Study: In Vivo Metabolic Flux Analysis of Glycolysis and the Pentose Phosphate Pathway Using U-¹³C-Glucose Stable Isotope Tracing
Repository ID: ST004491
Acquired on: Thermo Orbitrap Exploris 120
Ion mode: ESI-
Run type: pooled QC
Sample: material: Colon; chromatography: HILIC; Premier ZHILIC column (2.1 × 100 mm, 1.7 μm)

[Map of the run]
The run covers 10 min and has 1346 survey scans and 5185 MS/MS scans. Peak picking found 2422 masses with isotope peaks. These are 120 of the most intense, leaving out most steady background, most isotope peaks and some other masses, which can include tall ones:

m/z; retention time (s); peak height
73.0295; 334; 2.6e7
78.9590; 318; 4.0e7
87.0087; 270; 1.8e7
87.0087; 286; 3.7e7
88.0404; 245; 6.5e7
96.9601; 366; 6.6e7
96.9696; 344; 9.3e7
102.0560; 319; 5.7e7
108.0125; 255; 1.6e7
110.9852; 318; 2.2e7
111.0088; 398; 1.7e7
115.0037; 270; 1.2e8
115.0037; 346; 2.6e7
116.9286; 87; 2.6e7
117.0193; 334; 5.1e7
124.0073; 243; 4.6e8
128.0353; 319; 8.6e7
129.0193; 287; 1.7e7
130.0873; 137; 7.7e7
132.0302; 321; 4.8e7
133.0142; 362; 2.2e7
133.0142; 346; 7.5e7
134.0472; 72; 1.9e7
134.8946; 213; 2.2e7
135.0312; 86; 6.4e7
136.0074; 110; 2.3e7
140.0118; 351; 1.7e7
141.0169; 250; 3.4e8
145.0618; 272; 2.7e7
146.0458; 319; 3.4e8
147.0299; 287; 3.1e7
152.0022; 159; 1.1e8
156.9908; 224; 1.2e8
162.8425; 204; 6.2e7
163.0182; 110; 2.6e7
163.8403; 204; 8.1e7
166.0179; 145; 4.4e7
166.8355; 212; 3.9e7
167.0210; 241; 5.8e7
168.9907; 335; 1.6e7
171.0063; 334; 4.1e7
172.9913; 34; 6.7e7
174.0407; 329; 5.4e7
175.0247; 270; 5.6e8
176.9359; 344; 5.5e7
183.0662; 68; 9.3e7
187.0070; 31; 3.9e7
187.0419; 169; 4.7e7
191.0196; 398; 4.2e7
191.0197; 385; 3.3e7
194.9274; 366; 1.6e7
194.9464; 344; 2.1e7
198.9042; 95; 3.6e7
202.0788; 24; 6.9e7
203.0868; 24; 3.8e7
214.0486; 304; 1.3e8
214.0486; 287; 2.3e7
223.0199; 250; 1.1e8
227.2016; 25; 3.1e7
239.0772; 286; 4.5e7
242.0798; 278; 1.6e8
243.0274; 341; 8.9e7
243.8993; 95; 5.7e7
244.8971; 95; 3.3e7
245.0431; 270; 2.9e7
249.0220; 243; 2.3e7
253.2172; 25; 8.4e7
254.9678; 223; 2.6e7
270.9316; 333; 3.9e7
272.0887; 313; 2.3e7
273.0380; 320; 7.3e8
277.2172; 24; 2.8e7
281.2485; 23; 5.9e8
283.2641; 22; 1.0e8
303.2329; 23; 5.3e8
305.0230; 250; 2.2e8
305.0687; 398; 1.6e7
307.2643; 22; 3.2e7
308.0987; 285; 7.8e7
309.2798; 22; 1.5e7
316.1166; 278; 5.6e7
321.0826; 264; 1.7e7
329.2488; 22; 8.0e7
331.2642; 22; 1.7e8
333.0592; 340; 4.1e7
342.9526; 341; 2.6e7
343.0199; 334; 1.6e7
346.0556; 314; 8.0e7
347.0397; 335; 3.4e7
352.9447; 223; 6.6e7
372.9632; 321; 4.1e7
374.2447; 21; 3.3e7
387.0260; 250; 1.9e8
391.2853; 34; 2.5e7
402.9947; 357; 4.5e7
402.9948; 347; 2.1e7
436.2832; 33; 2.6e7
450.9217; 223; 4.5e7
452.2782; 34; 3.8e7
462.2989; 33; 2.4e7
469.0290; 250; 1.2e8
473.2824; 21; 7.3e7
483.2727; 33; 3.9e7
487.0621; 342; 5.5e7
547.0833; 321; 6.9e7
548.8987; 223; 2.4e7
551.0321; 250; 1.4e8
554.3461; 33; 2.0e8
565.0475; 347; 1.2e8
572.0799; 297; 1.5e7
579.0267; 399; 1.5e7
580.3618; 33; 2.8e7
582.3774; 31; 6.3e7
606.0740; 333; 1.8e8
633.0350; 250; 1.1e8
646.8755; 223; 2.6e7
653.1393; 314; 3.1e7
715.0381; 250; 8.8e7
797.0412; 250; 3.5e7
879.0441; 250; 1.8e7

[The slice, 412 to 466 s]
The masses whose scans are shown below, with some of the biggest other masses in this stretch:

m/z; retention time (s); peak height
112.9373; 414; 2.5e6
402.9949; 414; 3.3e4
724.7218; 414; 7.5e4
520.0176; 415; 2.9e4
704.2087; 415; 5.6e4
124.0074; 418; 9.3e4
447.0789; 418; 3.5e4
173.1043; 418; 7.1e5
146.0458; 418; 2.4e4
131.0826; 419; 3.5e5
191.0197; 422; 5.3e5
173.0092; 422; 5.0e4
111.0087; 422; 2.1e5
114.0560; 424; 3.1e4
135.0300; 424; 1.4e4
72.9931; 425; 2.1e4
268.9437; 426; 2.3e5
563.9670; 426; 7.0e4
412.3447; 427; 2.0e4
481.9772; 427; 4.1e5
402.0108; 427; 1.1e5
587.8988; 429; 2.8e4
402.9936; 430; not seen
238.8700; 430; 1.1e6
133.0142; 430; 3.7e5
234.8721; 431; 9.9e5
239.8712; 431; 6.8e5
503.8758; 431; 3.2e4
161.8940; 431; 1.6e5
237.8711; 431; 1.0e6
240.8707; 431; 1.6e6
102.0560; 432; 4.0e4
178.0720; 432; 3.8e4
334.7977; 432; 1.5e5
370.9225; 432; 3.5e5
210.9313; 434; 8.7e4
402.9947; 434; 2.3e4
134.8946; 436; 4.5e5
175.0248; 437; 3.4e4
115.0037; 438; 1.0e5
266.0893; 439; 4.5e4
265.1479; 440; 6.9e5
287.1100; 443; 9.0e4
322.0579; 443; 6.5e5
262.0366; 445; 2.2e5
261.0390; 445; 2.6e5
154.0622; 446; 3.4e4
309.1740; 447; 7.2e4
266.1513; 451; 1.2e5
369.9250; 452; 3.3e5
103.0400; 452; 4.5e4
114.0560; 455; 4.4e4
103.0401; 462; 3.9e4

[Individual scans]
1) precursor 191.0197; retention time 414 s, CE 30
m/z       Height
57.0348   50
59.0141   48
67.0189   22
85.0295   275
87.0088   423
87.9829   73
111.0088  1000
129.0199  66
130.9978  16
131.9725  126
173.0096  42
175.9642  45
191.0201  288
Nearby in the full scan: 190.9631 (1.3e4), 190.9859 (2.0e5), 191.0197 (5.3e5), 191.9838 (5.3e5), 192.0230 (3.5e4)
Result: C6H8O7, seen as [M-H]-. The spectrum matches Citric acid, O=C(O)CC(O)(CC(=O)O)C(=O)O (MSI level 2).
Annotated peaks:
- m/z 57.0348 C3H5O-
- m/z 67.0189 C4H3O-
- m/z 85.0295 C4H5O2-
- m/z 87.0088 C3H3O3-
- m/z 111.0088 C5H3O3- (loss of CH4O4)
- m/z 129.0199 C5H5O4- (loss of CH2O3)
- m/z 130.9978 C4H3O5- (piece *C(O)(CC(=O)O)C(=O)O)
- m/z 173.0096 C6H5O6- (loss of H2O)
- m/z 191.0201 C6H7O7- precursor

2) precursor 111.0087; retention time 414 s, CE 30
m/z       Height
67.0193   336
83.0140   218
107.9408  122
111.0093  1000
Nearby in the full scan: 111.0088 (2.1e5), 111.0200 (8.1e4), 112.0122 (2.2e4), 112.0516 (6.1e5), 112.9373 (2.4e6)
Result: C5H3O3-; most likely C5H4O3 as [M-H]-. No structure assigned.
Annotated peaks:
- m/z 67.0193 C4H3O- (loss of CO2)
- m/z 83.0140 C4H3O2- (loss of CO)
- m/z 111.0093 C5H3O3- precursor
Chance of each structure for C5H4O3 [M-H]-:
- 3-Furoic acid, O=C(O)c1ccoc1 (0.30)
- Itaconic anhydride, C=C1CC(=O)OC1=O (0.08)
- 3-hydroxy-2H-pyran-2-one, O=c1occcc1O (0.07)
- not listed (0.55)

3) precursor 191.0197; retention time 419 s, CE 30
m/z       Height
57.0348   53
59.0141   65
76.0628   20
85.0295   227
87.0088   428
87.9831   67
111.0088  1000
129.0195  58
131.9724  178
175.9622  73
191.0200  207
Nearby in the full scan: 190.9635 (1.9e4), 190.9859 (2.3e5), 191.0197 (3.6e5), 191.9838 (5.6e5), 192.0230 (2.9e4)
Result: Putatively Citric acid (C6H8O7, [M-H]-): O=C(O)CC(O)(CC(=O)O)C(=O)O.
Annotated peaks:
- m/z 57.0348 C3H5O-
- m/z 85.0295 C4H5O2-
- m/z 87.0088 C3H3O3-
- m/z 111.0088 C5H3O3- (loss of CH4O4)
- m/z 129.0195 C5H5O4- (loss of CH2O3)
- m/z 191.0200 C6H7O7- precursor

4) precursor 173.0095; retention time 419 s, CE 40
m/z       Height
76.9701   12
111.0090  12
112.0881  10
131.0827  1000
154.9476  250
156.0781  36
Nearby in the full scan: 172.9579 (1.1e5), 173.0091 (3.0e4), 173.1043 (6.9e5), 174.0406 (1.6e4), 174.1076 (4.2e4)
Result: Tentative composition C6H5O6-. Some main peaks are unassigned, so the spectrum may be mixed. The spectrum may be mixed.

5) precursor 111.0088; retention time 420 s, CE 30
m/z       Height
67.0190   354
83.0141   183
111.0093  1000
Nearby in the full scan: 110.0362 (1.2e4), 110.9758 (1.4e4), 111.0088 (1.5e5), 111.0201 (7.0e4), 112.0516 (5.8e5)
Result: C5H3O3-; most likely C5H4O3 as [M-H]-. No structure assigned.
Annotated peaks:
- m/z 67.0190 C4H3O- (loss of CO2)
- m/z 83.0141 C4H3O2- (loss of CO)
- m/z 111.0093 C5H3O3- precursor
Chance of each structure for C5H4O3 [M-H]-:
- 5-hydroxyfuran-2-carbaldehyde, O=Cc1ccc(O)o1 (0.08)
- 5-hydroxypyran-2-one, O=c1ccc(O)co1 (0.08)
- 4-hydroxy-5-methylidenefuran-2-one, C=C1OC(=O)C=C1O (0.06)
- 3-hydroxy-2H-pyran-2-one, O=c1occcc1O (0.06)
- not listed (0.72)

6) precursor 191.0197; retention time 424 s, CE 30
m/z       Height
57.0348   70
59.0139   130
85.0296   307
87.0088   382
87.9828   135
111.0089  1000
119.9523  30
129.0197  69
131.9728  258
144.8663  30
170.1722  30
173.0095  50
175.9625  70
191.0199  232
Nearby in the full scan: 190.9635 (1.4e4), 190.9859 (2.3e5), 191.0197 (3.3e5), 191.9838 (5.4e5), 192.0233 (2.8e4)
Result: Level 3: C6H8O7 | [M-H]- | Citric acid or isomer | O=C(O)CC(O)(CC(=O)O)C(=O)O.
Annotated peaks:
- m/z 57.0348 C3H5O-
- m/z 85.0296 C4H5O2-
- m/z 87.0088 C3H3O3-
- m/z 111.0089 C5H3O3- (loss of CH4O4)
- m/z 129.0197 C5H5O4- (loss of CH2O3)
- m/z 173.0095 C6H5O6- (loss of H2O)
- m/z 191.0199 C6H7O7- precursor

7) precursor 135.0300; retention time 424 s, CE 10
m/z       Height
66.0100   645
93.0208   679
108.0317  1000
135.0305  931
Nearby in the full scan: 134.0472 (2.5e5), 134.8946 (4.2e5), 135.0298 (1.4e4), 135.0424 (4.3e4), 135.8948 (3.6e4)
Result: Tentative composition C4H7O5-. Another ion of the same compound would help confirm this. The spectrum may be mixed.

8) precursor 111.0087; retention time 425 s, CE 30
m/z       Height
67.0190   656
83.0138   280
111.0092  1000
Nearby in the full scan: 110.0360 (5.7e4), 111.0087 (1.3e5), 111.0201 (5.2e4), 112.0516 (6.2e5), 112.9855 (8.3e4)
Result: C5H3O3-; most likely C5H4O3 as [M-H]-. No structure assigned.
Annotated peaks:
- m/z 67.0190 C4H3O- (loss of CO2)
- m/z 83.0138 C4H3O2- (loss of CO)
- m/z 111.0092 C5H3O3- precursor
Chance of each structure for C5H4O3 [M-H]-:
- 5-hydroxyfuran-2-carbaldehyde, O=Cc1ccc(O)o1 (0.08)
- 5-hydroxypyran-2-one, O=c1ccc(O)co1 (0.08)
- 4-hydroxy-5-methylidenefuran-2-one, C=C1OC(=O)C=C1O (0.06)
- 3-hydroxy-2H-pyran-2-one, O=c1occcc1O (0.06)
- not listed (0.72)

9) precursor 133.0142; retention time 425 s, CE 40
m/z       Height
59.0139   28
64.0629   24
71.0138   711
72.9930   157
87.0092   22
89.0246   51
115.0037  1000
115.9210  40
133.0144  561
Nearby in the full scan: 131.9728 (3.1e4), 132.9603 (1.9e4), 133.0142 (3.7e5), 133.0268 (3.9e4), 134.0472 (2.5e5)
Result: Composition C4H5O5-; not identified further. Class: Hydroxy acids and derivatives.
Annotated peaks:
- m/z 71.0138 C3H3O2- (loss of CH2O3)
- m/z 72.9930 C2HO3- (loss of C2H4O2)
- m/z 89.0246 C3H5O3- (loss of CO2)
- m/z 115.0037 C4H3O4- (loss of H2O)
- m/z 133.0144 C4H5O5- precursor

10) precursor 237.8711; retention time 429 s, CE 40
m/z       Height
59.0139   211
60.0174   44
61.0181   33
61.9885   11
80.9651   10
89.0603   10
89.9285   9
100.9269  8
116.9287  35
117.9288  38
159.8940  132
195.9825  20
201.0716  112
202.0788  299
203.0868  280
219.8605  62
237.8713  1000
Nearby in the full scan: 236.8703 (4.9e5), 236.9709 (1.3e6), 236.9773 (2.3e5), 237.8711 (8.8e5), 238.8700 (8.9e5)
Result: Mass differences fit H2O to 219.8605.

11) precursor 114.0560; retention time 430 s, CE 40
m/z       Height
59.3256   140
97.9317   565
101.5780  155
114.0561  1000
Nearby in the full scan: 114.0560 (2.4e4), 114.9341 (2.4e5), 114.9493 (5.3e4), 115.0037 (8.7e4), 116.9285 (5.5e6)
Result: Tentative composition C5H8NO2-. This scan alone may not settle the call.

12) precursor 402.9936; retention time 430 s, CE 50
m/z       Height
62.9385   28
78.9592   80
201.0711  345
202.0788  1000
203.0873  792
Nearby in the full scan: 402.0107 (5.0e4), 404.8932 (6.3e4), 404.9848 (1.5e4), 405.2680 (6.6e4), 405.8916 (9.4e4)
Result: Composition C9H13N2O12P2-; not identified further. This scan alone may not settle the call. Some main peaks are unassigned, so the spectrum may be mixed.

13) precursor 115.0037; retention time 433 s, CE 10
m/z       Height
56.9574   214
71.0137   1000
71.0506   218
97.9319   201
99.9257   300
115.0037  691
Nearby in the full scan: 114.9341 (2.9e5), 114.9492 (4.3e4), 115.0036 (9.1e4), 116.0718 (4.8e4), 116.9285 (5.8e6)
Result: C4H3O4-; most likely C4H4O4 as [M-H]-. No structure assigned.
Annotated peaks:
- m/z 71.0137 C3H3O2- (loss of CO2)
- m/z 115.0037 C4H3O4- precursor
Chance of each structure for C4H4O4 [M-H]-:
- Fumaric acid, O=C(O)C=CC(=O)O (0.36)
- 3-hydroxy-4-oxobut-2-enoic acid, O=CC(O)=CC(=O)O (0.06)
- 3,4-dioxobutanoic acid, O=CC(=O)CC(=O)O (0.05)
- not listed (0.53)

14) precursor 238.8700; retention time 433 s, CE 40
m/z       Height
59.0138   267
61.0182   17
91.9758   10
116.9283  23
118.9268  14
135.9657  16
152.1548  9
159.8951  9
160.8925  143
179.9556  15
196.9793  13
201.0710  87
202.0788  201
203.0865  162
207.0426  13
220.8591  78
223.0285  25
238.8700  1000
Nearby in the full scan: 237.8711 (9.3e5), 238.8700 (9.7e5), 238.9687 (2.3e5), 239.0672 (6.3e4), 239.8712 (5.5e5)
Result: Mass differences fit H2O to 220.8591.

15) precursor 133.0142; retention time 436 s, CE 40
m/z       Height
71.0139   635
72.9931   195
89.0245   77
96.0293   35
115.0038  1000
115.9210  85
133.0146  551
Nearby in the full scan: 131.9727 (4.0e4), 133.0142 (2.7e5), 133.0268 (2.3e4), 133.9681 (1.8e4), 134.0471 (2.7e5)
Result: Composition C4H5O5-; not identified further.
Annotated peaks:
- m/z 71.0139 C3H3O2- (loss of CH2O3)
- m/z 72.9931 C2HO3- (loss of C2H4O2)
- m/z 89.0245 C3H5O3- (loss of CO2)
- m/z 115.0038 C4H3O4- (loss of H2O)
- m/z 133.0146 C4H5O5- precursor

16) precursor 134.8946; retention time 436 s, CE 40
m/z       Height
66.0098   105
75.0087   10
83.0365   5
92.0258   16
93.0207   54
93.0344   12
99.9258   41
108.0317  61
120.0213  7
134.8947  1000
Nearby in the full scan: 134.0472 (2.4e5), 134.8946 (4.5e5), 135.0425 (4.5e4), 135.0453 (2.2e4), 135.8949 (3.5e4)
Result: No annotation.

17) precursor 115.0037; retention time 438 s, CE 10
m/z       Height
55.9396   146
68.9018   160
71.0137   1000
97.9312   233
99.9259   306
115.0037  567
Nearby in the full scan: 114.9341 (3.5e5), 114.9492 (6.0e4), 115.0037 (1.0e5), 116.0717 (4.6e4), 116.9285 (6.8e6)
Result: C4H3O4-; most likely C4H4O4 as [M-H]-. No structure assigned.
Annotated peaks:
- m/z 71.0137 C3H3O2- (loss of CO2)
- m/z 115.0037 C4H3O4- precursor
Chance of each structure for C4H4O4 [M-H]-:
- Fumaric acid, O=C(O)C=CC(=O)O (0.46)
- 2-oxooxetane-3-carboxylic acid, O=C(O)C1COC1=O (0.11)
- 2-methyl-3-oxooxirane-2-carboxylic acid, CC1(C(=O)O)OC1=O (0.06)
- not listed (0.37)

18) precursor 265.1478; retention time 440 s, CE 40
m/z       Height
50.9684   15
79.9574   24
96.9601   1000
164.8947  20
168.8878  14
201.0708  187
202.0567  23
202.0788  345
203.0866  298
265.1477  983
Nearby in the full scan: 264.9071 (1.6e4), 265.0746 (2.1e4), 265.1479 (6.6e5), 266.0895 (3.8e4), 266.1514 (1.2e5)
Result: [M-H]- of C12H26O4S; probably Dodecyl sulfate, CCCCCCCCCCCCOS(=O)(=O)O or a near isomer. Class: Organic sulfuric acids and derivatives.
Annotated peaks:
- m/z 96.9601 HO4S-
- m/z 265.1477 C12H25O4S- precursor

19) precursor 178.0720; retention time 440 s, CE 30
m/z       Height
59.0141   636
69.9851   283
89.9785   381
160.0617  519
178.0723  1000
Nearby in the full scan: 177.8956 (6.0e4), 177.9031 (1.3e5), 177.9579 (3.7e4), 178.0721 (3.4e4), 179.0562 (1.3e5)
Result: Composition C6H12NO5-; not identified further.
Annotated peaks:
- m/z 59.0141 C2H3O2-
- m/z 160.0617 C6H10NO4- (loss of H2O)
- m/z 178.0723 C6H12NO5- precursor

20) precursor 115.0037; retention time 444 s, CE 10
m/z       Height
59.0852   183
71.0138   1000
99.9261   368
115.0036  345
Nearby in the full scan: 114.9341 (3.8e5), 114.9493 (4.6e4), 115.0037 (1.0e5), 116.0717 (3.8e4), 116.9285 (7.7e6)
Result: C4H3O4-; most likely C4H4O4 as [M-H]-. No structure assigned.
Annotated peaks:
- m/z 71.0138 C3H3O2- (loss of CO2)
- m/z 115.0036 C4H3O4- precursor
Chance of each structure for C4H4O4 [M-H]-:
- Fumaric acid, O=C(O)C=CC(=O)O (0.41)
- 2-methyl-3-oxooxirane-2-carboxylic acid, CC1(C(=O)O)OC1=O (0.05)
- 3-hydroxy-4-oxobut-2-enoic acid, O=CC(O)=CC(=O)O (0.05)
- not listed (0.49)

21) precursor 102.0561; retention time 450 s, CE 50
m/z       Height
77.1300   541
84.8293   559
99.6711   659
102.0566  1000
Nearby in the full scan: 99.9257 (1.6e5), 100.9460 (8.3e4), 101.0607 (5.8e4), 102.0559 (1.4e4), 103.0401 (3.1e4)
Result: Tentative composition C4H8NO2-. May be an in-source fragment.

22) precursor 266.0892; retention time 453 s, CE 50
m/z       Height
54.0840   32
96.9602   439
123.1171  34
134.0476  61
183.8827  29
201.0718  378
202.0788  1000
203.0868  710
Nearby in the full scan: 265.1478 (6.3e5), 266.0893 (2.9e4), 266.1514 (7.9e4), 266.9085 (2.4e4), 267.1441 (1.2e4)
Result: Tentative composition C10H12N5O4-. Some main peaks are unassigned, so the spectrum may be mixed. The spectrum may be mixed.

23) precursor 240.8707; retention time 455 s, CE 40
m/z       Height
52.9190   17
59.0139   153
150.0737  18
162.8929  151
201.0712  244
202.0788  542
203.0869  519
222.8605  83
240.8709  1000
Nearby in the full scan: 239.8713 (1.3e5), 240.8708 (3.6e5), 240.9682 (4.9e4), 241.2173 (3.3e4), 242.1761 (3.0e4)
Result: Mass differences fit H2O to 222.8605.

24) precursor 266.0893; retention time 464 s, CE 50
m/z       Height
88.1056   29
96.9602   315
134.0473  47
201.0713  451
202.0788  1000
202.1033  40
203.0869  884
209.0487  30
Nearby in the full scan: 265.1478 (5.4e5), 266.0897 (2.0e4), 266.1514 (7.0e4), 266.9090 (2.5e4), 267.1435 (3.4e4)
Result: Tentative composition C10H12N5O4-. Some main peaks are unassigned, so the spectrum may be mixed. The spectrum may be mixed.

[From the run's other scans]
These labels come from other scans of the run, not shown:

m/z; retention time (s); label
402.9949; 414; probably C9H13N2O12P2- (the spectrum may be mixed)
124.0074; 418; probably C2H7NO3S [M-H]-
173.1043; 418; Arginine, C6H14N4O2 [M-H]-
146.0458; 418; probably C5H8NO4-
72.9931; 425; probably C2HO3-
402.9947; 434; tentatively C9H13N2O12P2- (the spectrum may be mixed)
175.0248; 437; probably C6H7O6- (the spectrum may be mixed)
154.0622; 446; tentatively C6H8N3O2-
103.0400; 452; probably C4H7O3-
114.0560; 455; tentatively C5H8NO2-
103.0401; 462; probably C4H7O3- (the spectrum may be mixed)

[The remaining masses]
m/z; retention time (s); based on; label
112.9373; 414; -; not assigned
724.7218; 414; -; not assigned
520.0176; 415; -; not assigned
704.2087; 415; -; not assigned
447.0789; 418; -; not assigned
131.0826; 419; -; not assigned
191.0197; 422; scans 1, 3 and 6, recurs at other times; putatively Citric acid, C6H8O7 [M-H]- (perhaps background, or a peak's tail)
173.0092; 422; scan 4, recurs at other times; tentatively C6H5O6- (the spectrum may be mixed) (perhaps background, or a peak's tail)
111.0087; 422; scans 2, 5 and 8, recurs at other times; probably C5H4O3 [M-H]- (perhaps background, or a peak's tail)
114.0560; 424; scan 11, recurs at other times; tentatively C5H8NO2- (perhaps background, or a peak's tail)
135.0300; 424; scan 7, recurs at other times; tentatively C4H7O5- (the spectrum may be mixed) (perhaps background, or a peak's tail)
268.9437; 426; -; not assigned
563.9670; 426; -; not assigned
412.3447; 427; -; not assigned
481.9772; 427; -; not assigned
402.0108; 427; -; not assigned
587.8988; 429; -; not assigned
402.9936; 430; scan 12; probably C9H13N2O12P2- (the spectrum may be mixed) (not in the survey scan, so doubtful)
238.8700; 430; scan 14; not assigned
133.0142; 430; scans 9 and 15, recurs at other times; C4H5O5- (perhaps background, or a peak's tail)
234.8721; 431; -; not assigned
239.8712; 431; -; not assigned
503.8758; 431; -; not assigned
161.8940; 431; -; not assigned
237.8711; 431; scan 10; not assigned
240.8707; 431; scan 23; not assigned
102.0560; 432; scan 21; tentatively C4H8NO2-
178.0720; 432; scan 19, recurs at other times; C6H12NO5- (perhaps background, or a peak's tail)
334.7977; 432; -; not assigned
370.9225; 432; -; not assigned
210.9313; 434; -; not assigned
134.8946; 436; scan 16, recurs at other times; not assigned (perhaps background, or a peak's tail)
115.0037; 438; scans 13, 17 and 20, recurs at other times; probably C4H4O4 [M-H]- (perhaps background, or a peak's tail)
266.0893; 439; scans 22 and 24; tentatively C10H12N5O4- (the spectrum may be mixed)
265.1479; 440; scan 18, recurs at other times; likely Dodecyl sulfate or an isomer, C12H26O4S [M-H]-, usually a lab contaminant (perhaps background, or a peak's tail)
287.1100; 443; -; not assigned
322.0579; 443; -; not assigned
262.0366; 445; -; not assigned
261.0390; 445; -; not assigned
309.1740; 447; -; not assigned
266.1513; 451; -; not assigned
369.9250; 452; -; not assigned